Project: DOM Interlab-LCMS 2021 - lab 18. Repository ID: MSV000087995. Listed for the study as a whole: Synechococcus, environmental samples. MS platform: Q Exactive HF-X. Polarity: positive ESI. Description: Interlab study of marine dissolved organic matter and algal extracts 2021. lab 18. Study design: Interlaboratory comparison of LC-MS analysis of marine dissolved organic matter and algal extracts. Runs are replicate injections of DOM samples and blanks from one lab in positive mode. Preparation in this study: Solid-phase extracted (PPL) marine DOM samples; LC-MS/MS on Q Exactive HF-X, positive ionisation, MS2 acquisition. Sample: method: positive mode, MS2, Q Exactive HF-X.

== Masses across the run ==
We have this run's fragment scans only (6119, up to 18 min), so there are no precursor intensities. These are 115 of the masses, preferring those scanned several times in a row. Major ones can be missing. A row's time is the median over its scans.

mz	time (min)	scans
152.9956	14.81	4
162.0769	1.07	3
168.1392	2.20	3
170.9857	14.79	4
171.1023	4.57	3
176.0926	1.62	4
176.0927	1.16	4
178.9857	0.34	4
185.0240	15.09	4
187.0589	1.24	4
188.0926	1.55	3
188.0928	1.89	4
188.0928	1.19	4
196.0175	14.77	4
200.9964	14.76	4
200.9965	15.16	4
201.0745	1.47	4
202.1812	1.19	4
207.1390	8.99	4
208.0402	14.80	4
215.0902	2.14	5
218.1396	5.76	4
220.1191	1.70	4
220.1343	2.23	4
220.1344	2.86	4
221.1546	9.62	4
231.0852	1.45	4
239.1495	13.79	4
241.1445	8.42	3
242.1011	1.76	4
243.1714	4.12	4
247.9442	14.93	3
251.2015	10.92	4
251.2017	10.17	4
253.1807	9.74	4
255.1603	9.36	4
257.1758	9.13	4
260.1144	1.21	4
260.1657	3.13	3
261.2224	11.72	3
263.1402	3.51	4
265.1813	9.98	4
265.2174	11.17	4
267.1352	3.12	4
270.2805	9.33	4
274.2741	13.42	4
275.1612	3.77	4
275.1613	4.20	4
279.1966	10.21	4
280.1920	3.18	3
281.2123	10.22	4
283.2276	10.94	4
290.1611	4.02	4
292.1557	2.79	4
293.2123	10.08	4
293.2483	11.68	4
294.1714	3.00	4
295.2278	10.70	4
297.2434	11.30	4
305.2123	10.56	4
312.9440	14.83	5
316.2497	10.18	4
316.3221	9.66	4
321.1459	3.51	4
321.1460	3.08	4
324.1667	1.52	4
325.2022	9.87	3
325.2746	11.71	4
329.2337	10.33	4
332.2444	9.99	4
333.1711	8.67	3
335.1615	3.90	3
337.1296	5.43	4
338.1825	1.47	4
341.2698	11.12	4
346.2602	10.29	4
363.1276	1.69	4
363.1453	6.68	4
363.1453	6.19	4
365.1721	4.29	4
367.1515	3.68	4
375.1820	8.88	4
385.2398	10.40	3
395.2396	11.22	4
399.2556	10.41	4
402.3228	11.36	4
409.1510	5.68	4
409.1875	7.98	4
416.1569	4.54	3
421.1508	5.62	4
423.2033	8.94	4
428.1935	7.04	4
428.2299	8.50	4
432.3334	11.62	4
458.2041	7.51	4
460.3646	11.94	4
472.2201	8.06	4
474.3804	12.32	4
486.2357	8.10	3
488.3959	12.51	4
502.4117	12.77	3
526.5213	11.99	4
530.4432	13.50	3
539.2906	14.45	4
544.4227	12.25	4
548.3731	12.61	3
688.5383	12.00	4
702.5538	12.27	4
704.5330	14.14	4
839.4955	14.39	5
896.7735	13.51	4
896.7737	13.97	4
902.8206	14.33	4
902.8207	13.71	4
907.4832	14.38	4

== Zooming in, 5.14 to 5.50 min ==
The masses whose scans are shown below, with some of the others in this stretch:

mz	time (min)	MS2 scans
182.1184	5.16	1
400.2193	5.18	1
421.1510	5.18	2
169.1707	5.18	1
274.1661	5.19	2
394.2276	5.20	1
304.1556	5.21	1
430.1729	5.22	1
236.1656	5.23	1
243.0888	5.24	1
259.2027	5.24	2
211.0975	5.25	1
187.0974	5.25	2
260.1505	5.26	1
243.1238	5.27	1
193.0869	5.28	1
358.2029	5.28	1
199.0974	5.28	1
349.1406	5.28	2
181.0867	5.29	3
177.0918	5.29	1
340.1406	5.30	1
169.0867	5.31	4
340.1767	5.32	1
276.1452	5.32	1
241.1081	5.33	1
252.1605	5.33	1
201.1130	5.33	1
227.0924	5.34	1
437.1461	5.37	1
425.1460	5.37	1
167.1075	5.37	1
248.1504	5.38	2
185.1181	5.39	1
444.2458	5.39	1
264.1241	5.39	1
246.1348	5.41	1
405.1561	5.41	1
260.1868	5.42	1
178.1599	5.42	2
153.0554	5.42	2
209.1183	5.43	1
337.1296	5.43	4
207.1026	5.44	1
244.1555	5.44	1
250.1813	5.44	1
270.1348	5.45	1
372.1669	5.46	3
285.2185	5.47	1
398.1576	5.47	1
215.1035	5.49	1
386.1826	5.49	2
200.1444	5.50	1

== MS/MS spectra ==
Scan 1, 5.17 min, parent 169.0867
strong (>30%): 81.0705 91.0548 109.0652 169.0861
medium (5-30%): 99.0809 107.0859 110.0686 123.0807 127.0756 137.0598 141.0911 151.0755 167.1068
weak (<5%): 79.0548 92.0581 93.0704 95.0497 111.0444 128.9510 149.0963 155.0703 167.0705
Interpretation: Ion formula C9H13O3+; adduct and structure open.
Fragment ions: 169.0861 C9H13O3+ (precursor); 151.0755 C9H11O2+ (loss of H2O); 141.0911 C8H13O2+ (loss of CO); 137.0598 C8H9O2+ (loss of CH4O); 127.0756 C7H11O2+ (loss of C2H2O); 123.0807 C8H11O+ (loss of CH2O2); 109.0652 C7H9O+ (loss of C2H4O2); 107.0859 C8H11+ (loss of CH2O3); 99.0809 C6H11O+ (loss of C3H2O2); 95.0497 C6H7O+ (loss of C3H6O2); 91.0548 C7H7+ (loss of C2H6O3); 81.0705 C6H9+ (loss of C3H4O3)

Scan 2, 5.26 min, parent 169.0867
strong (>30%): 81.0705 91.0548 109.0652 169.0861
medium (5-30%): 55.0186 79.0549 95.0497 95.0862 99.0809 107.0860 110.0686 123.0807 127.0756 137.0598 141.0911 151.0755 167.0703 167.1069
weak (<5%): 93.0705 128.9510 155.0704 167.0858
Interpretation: Ion formula C9H13O3+; adduct and structure open.
Fragment ions: 169.0861 C9H13O3+ (precursor); 155.0704 C8H11O3+ (loss of CH2); 151.0755 C9H11O2+ (loss of H2O); 141.0911 C8H13O2+ (loss of CO); 137.0598 C8H9O2+ (loss of CH4O); 127.0756 C7H11O2+ (loss of C2H2O); 123.0807 C8H11O+ (loss of CH2O2); 109.0652 C7H9O+ (loss of C2H4O2); 107.0860 C8H11+ (loss of CH2O3); 99.0809 C6H11O+ (loss of C3H2O2); 95.0862 C7H11+ (loss of C2H2O3); 95.0497 C6H7O+ (loss of C3H6O2); 93.0705 C7H9+ (loss of C2H4O3); 91.0548 C7H7+ (loss of C2H6O3); 81.0705 C6H9+ (loss of C3H4O3); 79.0549 C6H7+ (loss of C3H6O3); 55.0186 C3H3O+ (loss of C6H10O2)

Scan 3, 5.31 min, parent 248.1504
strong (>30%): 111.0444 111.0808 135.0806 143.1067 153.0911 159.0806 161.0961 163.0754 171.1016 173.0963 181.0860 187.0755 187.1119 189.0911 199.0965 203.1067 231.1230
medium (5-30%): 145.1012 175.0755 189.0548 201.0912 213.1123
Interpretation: C11H22NO5+; most likely C11H18O5 as [M+NH4]+. No structure assigned.
Fragment ions: 231.1230 C11H19O5+ (loss of NH3); 213.1123 C11H17O4+ (loss of H2O + NH3); 199.0965 C10H15O4+; 181.0860 C10H13O3+; 171.1016 C9H15O3+ (loss of C2H7NO2); 163.0754 C10H11O2+; 159.0806 C11H11O+; 153.0911 C9H13O2+; 143.1067 C8H15O2+ (loss of C3H7NO3); 135.0806 C9H11O+; 111.0808 C7H11O+ (loss of C4H11NO4); 111.0444 C6H7O2+

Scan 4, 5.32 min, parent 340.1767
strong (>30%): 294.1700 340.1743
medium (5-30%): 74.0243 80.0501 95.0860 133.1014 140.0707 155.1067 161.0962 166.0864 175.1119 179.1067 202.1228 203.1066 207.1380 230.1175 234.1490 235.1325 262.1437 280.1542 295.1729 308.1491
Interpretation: C17H26NO6+; most likely C17H25NO6 as [M+H]+. No structure assigned. Likely class: Carboxylic acids and derivatives.
Fragment ions: 340.1743 C17H26NO6+ (precursor); 308.1491 C16H22NO5+ (loss of CH4O); 294.1700 C16H24NO4+ (loss of CH2O2); 280.1542 C15H22NO4+ (loss of C2H4O2); 262.1437 C15H20NO3+ (loss of C2H6O3); 235.1325 C14H19O3+ (loss of C3H7NO3); 234.1490 C14H20NO2+ (loss of C3H6O4); 230.1175 C14H16NO2+; 207.1380 C13H19O2+ (loss of C4H7NO4); 203.1066 C13H15O2+ (loss of C4H11NO4); 202.1228 C13H16NO+ (loss of C4H10O5); 179.1067 C11H15O2+ (loss of C6H11NO4); 175.1119 C12H15O+ (loss of C5H11NO5); 166.0864 C9H12NO2+ (loss of C8H14O4); 161.0962 C11H13O+ (loss of C6H13NO5); 155.1067 C9H15O2+ (loss of C8H11NO4); 140.0707 C7H10NO2+; 133.1014 C10H13+; 95.0860 C7H11+; 80.0501 C5H6N+; 74.0243 C2H4NO2+

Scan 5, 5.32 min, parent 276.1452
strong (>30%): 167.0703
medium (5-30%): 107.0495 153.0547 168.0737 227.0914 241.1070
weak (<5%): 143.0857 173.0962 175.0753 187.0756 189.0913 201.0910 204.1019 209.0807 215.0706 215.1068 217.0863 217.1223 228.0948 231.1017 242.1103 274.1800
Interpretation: C12H22NO6+; most likely C12H18O6 as [M+NH4]+. No structure assigned.
Fragment ions: 241.1070 C12H17O5+ (loss of H2O + NH3); 227.0914 C11H15O5+; 167.0703 C9H11O3+; 107.0495 C7H7O+

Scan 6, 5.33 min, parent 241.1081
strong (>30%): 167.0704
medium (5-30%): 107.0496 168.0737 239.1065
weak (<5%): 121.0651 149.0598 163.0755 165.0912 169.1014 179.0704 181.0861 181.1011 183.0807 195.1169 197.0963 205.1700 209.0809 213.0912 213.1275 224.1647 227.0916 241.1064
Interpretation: Appears at about the same time as scan 5, and together they fit one molecule, C12H18O6, as [M+NH4]+ there and [M+H-H2O]+ here. The ion is then C12H17O5+.
Chance of each structure for C12H16O5 [M+H]+: methyl 3-[5-(3-methoxy-3-oxopropyl)furan-2-yl]propanoate, COC(=O)CCc1ccc(CCC(=O)OC)o1, p=0.10; other, p=0.90
Fragment ions: 241.1064 C12H17O5+ (precursor); 181.0861 C10H13O3+ (loss of C2H4O2); 167.0704 C9H11O3+ (loss of C3H6O2); 107.0496 C7H7O+ (loss of C5H10O4)

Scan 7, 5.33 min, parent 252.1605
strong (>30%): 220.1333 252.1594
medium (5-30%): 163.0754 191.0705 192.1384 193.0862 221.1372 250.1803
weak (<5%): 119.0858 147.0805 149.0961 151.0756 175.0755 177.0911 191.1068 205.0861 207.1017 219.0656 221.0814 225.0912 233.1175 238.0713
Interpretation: Ion formula C14H22NO3+; adduct and structure open.
Fragment ions: 252.1594 C14H22NO3+ (precursor); 220.1333 C13H18NO2+ (loss of CH4O); 207.1017 C12H15O3+ (loss of C2H7N); 193.0862 C11H13O3+ (loss of C3H9N); 192.1384 C12H18NO+ (loss of C2H4O2); 191.1068 C12H15O2+ (loss of C2H7NO); 177.0911 C11H13O2+ (loss of C3H9NO); 175.0755 C11H11O2+; 163.0754 C10H11O2+ (loss of C4H11NO); 151.0756 C9H11O2+ (loss of C5H11NO); 149.0961 C10H13O+ (loss of C4H9NO2); 147.0805 C10H11O+ (loss of C4H11NO2); 119.0858 C9H11+ (loss of C5H11NO3)

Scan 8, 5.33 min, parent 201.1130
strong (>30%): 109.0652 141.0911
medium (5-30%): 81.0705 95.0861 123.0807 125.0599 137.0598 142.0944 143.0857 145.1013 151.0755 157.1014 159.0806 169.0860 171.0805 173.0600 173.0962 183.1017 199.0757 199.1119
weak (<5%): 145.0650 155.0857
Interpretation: C10H17O4+; most likely C10H16O4 as [M+H]+. No structure assigned.
Fragment ions: 183.1017 C10H15O3+ (loss of H2O); 169.0860 C9H13O3+ (loss of CH4O); 151.0755 C9H11O2+; 141.0911 C8H13O2+ (loss of C2H4O2); 137.0598 C8H9O2+; 125.0599 C7H9O2+ (loss of C3H8O2); 123.0807 C8H11O+ (loss of C2H6O3); 109.0652 C7H9O+ (loss of C3H8O3); 95.0861 C7H11+ (loss of C3H6O4); 81.0705 C6H9+ (loss of C4H8O4)

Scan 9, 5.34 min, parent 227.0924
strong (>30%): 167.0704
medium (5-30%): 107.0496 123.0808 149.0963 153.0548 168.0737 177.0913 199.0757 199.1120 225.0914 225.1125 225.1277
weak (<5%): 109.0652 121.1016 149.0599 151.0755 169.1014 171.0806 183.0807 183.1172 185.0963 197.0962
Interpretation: C11H15O5+; most likely C11H14O5 as [M+H]+. No structure assigned.
Fragment ions: 167.0704 C9H11O3+ (loss of C2H4O2); 153.0548 C8H9O3+ (loss of C3H6O2); 149.0963 C10H13O+ (loss of CH2O4); 149.0599 C9H9O2+ (loss of C2H6O3); 123.0808 C8H11O+ (loss of C3H4O4); 109.0652 C7H9O+ (loss of C4H6O4); 107.0496 C7H7O+ (loss of C4H8O4)

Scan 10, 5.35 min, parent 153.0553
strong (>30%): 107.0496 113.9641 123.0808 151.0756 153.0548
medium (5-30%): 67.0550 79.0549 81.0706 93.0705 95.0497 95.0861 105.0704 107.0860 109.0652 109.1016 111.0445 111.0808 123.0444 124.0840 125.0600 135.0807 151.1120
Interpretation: Ion formula C8H9O3+; adduct and structure open.
Fragment ions: 153.0548 C8H9O3+ (precursor); 125.0600 C7H9O2+ (loss of CO); 123.0444 C7H7O2+ (loss of CH2O); 111.0445 C6H7O2+ (loss of C2H2O); 109.0652 C7H9O+ (loss of CO2); 107.0496 C7H7O+ (loss of CH2O2); 95.0497 C6H7O+ (loss of C2H2O2); 81.0706 C6H9+ (loss of C2O3); 79.0549 C6H7+ (loss of C2H2O3); 67.0550 C5H7+ (loss of C3H2O3)

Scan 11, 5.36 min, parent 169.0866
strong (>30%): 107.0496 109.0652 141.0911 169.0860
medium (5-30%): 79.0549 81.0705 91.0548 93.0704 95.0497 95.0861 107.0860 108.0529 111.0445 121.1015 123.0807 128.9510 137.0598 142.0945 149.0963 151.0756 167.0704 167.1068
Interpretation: Ion formula C9H13O3+; adduct and structure open.
Fragment ions: 169.0860 C9H13O3+ (precursor); 151.0756 C9H11O2+ (loss of H2O); 141.0911 C8H13O2+ (loss of CO); 137.0598 C8H9O2+ (loss of CH4O); 123.0807 C8H11O+ (loss of CH2O2); 111.0445 C6H7O2+ (loss of C3H6O); 109.0652 C7H9O+ (loss of C2H4O2); 107.0860 C8H11+ (loss of CH2O3); 107.0496 C7H7O+ (loss of C2H6O2); 95.0861 C7H11+ (loss of C2H2O3); 95.0497 C6H7O+ (loss of C3H6O2); 93.0704 C7H9+ (loss of C2H4O3); 91.0548 C7H7+ (loss of C2H6O3); 81.0705 C6H9+ (loss of C3H4O3); 79.0549 C6H7+ (loss of C3H6O3)

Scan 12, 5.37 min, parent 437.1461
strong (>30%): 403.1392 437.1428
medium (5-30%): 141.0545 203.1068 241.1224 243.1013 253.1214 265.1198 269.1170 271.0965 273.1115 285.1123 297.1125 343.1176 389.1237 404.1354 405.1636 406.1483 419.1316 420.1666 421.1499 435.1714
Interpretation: Ion formula C21H25O10+; adduct and structure open.
Fragment ions: 437.1428 C21H25O10+ (precursor); 389.1237 C20H21O8+ (loss of CH4O2); 343.1176 C19H19O6+ (loss of C2H6O4); 297.1125 C18H17O4+ (loss of C3H8O6); 285.1123 C17H17O4+ (loss of C4H8O6); 273.1115 C16H17O4+ (loss of C5H8O6); 271.0965 C16H15O4+ (loss of C5H10O6); 269.1170 C17H17O3+ (loss of C4H8O7); 243.1013 C15H15O3+ (loss of C6H10O7); 241.1224 C16H17O2+ (loss of C5H8O8); 203.1068 C13H15O2+; 141.0545 C7H9O3+

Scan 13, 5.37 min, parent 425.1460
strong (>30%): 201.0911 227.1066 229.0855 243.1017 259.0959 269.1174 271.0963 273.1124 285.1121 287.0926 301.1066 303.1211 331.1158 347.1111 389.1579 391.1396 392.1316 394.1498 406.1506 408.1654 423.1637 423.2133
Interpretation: Best ion formula, uncertain: C20H25O10+.
Fragment ions: 301.1066 C17H17O5+ (loss of C3H8O5); 287.0926 C16H15O5+ (loss of C4H10O5); 285.1121 C17H17O4+ (loss of C3H8O6); 273.1124 C16H17O4+ (loss of C4H8O6); 271.0963 C16H15O4+ (loss of C4H10O6); 269.1174 C17H17O3+ (loss of C3H8O7); 259.0959 C15H15O4+ (loss of C5H10O6); 243.1017 C15H15O3+ (loss of C5H10O7); 229.0855 C14H13O3+ (loss of C6H12O7); 227.1066 C15H15O2+ (loss of C5H10O8); 201.0911 C13H13O2+

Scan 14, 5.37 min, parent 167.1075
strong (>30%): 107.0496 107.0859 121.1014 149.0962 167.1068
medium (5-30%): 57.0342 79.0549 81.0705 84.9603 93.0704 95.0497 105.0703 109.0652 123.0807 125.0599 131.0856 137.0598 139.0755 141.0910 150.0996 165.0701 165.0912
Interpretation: Ion formula C10H15O2+; adduct and structure open.
Fragment ions: 167.1068 C10H15O2+ (precursor); 149.0962 C10H13O+ (loss of H2O); 141.0910 C8H13O2+ (loss of C2H2); 139.0755 C8H11O2+ (loss of C2H4); 137.0598 C8H9O2+ (loss of C2H6); 131.0856 C10H11+ (loss of 2 H2O); 125.0599 C7H9O2+ (loss of C3H6); 123.0807 C8H11O+ (loss of C2H4O); 121.1014 C9H13+ (loss of CH2O2); 109.0652 C7H9O+ (loss of C3H6O); 107.0859 C8H11+ (loss of C2H4O2); 107.0496 C7H7O+ (loss of C3H8O); 105.0703 C8H9+ (loss of C2H6O2); 95.0497 C6H7O+ (loss of C4H8O); 93.0704 C7H9+ (loss of C3H6O2); 81.0705 C6H9+ (loss of C4H6O2); 79.0549 C6H7+ (loss of C4H8O2); 57.0342 C3H5O+ (loss of C7H10O)

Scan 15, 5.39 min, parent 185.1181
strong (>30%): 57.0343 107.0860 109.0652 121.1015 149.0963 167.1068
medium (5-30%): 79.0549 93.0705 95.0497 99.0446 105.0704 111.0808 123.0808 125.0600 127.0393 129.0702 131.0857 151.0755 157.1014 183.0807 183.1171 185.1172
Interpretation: C10H17O3+; most likely C10H16O3 as [M+H]+. No structure assigned.
Fragment ions: 185.1172 C10H17O3+ (precursor); 167.1068 C10H15O2+ (loss of H2O); 151.0755 C9H11O2+; 149.0963 C10H13O+ (loss of 2 H2O); 131.0857 C10H11+ (loss of 3 H2O); 127.0393 C6H7O3+ (loss of C4H10); 125.0600 C7H9O2+ (loss of C3H8O); 123.0808 C8H11O+ (loss of C2H6O2); 121.1015 C9H13+ (loss of CH2O2 + H2O); 111.0808 C7H11O+ (loss of C3H6O2); 109.0652 C7H9O+ (loss of C3H8O2); 107.0860 C8H11+ (loss of C2H6O3); 105.0704 C8H9+; 99.0446 C5H7O2+ (loss of C5H10O); 95.0497 C6H7O+ (loss of C4H10O2); 93.0705 C7H9+ (loss of C3H8O3); 79.0549 C6H7+ (loss of C4H10O3); 57.0343 C3H5O+ (loss of C7H12O2)

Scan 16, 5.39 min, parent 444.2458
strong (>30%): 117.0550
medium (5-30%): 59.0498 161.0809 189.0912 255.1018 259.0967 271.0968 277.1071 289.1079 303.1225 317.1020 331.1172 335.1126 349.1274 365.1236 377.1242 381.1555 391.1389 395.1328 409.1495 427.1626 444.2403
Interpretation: [M+NH4]+ of C18H34O11; best candidate, uncertain: O=C(O)CCOCCOCCOCCOCCOCCOCCOCCC(=O)O. Likely class: Carboxylic acids and derivatives.
Chance of each structure for C18H34O11 [M+NH4]+: O=C(O)CCOCCOCCOCCOCCOCCOCCOCCC(=O)O, p=0.61; other, p=0.39
Fragment ions: 444.2403 C18H38NO11+ (precursor); 189.0912 C12H13O2+; 161.0809 C7H13O4+; 117.0550 C5H9O3+; 59.0498 C3H7O+

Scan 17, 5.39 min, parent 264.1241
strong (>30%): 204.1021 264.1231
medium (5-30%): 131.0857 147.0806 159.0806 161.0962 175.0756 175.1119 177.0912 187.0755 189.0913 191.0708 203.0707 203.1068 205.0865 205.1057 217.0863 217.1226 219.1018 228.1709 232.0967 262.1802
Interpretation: Ion formula C14H18NO4+; adduct and structure open.
Fragment ions: 264.1231 C14H18NO4+ (precursor); 232.0967 C13H14NO3+ (loss of CH4O); 219.1018 C13H15O3+ (loss of CH3NO); 217.0863 C13H13O3+ (loss of CH5NO); 205.0865 C12H13O3+ (loss of C2H5NO); 204.1021 C12H14NO2+ (loss of C2H4O2); 203.1068 C13H15O2+ (loss of CH3NO2); 203.0707 C12H11O3+ (loss of C2H7NO); 191.0708 C11H11O3+ (loss of C3H7NO); 189.0913 C12H13O2+ (loss of C2H5NO2); 187.0755 C12H11O2+ (loss of C2H7NO2); 177.0912 C11H13O2+ (loss of C3H5NO2); 175.1119 C12H15O+ (loss of C2H3NO3); 175.0756 C11H11O2+ (loss of C3H7NO2); 161.0962 C11H13O+ (loss of C3H5NO3); 159.0806 C11H11O+ (loss of C3H7NO3); 147.0806 C10H11O+ (loss of C4H7NO3); 131.0857 C10H11+ (loss of C4H7NO4)

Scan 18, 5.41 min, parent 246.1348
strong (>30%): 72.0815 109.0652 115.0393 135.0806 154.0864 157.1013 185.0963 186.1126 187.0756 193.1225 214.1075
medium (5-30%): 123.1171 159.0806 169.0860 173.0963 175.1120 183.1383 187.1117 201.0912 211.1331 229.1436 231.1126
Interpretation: Ion formula C11H20NO5+; adduct and structure open. A better scan would help confirm this.

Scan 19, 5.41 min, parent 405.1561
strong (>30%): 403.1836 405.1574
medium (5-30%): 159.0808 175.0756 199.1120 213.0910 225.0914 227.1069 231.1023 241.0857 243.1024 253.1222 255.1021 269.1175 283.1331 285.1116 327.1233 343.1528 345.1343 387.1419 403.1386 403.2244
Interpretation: Best ion formula, uncertain: C21H25O8+.
Fragment ions: 405.1574 C21H25O8+ (precursor); 345.1343 C19H21O6+ (loss of C2H4O2); 343.1528 C20H23O5+ (loss of CH2O3); 327.1233 C19H19O5+ (loss of C2H6O3); 285.1116 C17H17O4+ (loss of C4H8O4); 283.1331 C18H19O3+ (loss of C3H6O5); 269.1175 C17H17O3+ (loss of C4H8O5); 255.1021 C16H15O3+ (loss of C5H10O5); 253.1222 C17H17O2+ (loss of C4H8O6); 243.1024 C15H15O3+ (loss of C6H10O5); 241.0857 C15H13O3+ (loss of C6H12O5); 231.1023 C14H15O3+ (loss of C7H10O5); 227.1069 C15H15O2+ (loss of C6H10O6); 225.0914 C15H13O2+ (loss of C6H12O6); 213.0910 C14H13O2+ (loss of C7H12O6); 199.1120 C14H15O+; 175.0756 C11H11O2+; 159.0808 C11H11O+

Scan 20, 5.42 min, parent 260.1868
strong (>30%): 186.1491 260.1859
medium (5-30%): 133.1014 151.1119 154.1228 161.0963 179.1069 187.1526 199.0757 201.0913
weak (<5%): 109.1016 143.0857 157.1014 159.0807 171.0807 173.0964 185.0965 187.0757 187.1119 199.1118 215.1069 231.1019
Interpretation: Ion formula C13H26NO4+; adduct and structure open.
Fragment ions: 260.1859 C13H26NO4+ (precursor); 186.1491 C10H20NO2+ (loss of C3H6O2); 179.1069 C11H15O2+; 161.0963 C11H13O+; 157.1014 C12H13+; 154.1228 C9H16NO+ (loss of C4H10O3); 151.1119 C10H15O+; 143.0857 C11H11+; 133.1014 C10H13+

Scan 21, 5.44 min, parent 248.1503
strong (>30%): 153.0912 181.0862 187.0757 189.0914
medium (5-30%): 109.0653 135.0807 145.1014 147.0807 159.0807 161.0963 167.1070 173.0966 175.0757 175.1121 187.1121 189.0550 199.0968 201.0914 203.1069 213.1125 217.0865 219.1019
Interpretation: C11H22NO5+; most likely C11H18O5 as [M+NH4]+. No structure assigned.
Fragment ions: 213.1125 C11H17O4+ (loss of H2O + NH3); 199.0968 C10H15O4+; 181.0862 C10H13O3+; 167.1070 C10H15O2+; 159.0807 C11H11O+; 153.0912 C9H13O2+; 147.0807 C10H11O+; 135.0807 C9H11O+; 109.0653 C7H9O+

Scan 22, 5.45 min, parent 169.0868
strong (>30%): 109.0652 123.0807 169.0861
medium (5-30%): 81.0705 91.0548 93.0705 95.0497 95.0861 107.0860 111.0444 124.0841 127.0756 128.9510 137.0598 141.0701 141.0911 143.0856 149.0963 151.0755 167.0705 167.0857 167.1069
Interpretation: Ion formula C9H13O3+; adduct and structure open.
Fragment ions: 169.0861 C9H13O3+ (precursor); 151.0755 C9H11O2+ (loss of H2O); 141.0911 C8H13O2+ (loss of CO); 137.0598 C8H9O2+ (loss of CH4O); 127.0756 C7H11O2+ (loss of C2H2O); 123.0807 C8H11O+ (loss of CH2O2); 111.0444 C6H7O2+ (loss of C3H6O); 109.0652 C7H9O+ (loss of C2H4O2); 107.0860 C8H11+ (loss of CH2O3); 95.0861 C7H11+ (loss of C2H2O3); 95.0497 C6H7O+ (loss of C3H6O2); 93.0705 C7H9+ (loss of C2H4O3); 91.0548 C7H7+ (loss of C2H6O3); 81.0705 C6H9+ (loss of C3H4O3)

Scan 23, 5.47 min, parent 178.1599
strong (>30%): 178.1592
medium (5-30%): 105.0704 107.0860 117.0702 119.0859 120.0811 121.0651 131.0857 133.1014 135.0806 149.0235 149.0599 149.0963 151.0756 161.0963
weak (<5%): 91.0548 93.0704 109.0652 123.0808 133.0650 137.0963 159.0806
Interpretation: C12H20N+; most likely C12H19N as [M+H]+. No structure assigned.

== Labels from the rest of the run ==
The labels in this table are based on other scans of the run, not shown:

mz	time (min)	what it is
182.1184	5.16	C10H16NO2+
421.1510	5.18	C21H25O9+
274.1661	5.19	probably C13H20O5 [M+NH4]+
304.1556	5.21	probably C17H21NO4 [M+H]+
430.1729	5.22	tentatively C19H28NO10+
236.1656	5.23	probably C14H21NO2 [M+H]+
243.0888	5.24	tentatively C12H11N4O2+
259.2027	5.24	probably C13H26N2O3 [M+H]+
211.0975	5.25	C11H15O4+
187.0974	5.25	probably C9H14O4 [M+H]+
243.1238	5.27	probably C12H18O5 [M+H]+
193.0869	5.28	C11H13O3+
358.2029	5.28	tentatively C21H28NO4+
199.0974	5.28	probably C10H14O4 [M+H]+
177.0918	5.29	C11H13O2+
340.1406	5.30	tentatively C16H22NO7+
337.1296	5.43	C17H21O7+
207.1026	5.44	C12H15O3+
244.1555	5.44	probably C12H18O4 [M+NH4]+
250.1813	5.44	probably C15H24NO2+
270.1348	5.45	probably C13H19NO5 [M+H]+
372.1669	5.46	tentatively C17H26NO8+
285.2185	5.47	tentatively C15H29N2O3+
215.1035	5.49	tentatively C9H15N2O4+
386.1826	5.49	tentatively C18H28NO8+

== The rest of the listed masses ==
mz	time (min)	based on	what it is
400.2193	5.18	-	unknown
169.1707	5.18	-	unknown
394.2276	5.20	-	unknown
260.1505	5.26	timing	probably [M+NH4]+ of the molecule that gives 243.1238 (C12H18O5)
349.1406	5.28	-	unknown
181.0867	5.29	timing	probably [M+H-H2O]+ of the molecule that gives 199.0974 (C10H14O4)
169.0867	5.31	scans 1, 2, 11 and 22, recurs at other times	C9H13O3+ (perhaps background, or a peak's tail)
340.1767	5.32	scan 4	probably C17H25NO6 [M+H]+
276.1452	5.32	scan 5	probably C12H18O6 [M+NH4]+
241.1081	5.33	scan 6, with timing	probably [M+H-H2O]+ of the molecule that gives 276.1452 (C12H18O6)
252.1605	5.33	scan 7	C14H22NO3+
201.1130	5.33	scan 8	probably C10H16O4 [M+H]+
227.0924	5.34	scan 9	probably C11H14O5 [M+H]+
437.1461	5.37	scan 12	C21H25O10+
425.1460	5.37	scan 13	tentatively C20H25O10+
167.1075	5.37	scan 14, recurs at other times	C10H15O2+ (perhaps background, or a peak's tail)
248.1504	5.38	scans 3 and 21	probably C11H18O5 [M+NH4]+
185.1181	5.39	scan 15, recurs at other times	probably C10H16O3 [M+H]+ (perhaps background, or a peak's tail)
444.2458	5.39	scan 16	tentatively O=C(O)CCOCCOCCOCCOCCOCCOCCOCCC(=O)O, C18H34O11 [M+NH4]+, usually a lab contaminant
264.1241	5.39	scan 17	C14H18NO4+
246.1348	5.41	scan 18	probably C11H20NO5+
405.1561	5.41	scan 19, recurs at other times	tentatively C21H25O8+ (perhaps background, or a peak's tail)
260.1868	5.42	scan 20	C13H26NO4+
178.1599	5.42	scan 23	probably C12H19N [M+H]+
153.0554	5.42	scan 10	C8H9O3+
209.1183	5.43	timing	probably [M+H-H2O]+ of the molecule that gives 244.1555 (C12H18O4)
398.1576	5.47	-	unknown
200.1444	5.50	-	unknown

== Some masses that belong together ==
- At 5.27 min, 2 masses probably come from one molecule, C12H18O5: 243.1238 [M+H]+ and 260.1505 [M+NH4]+.
- At 5.28 min, 2 masses probably come from one molecule, C10H14O4: 199.0974 [M+H]+ and 181.0867 [M+H-H2O]+.
- At 5.32 min, 2 masses probably come from one molecule, C12H18O6: 276.1452 [M+NH4]+ and 241.1081 [M+H-H2O]+.
- At 5.44 min, 2 masses probably come from one molecule, C12H18O4: 244.1555 [M+NH4]+ and 209.1183 [M+H-H2O]+.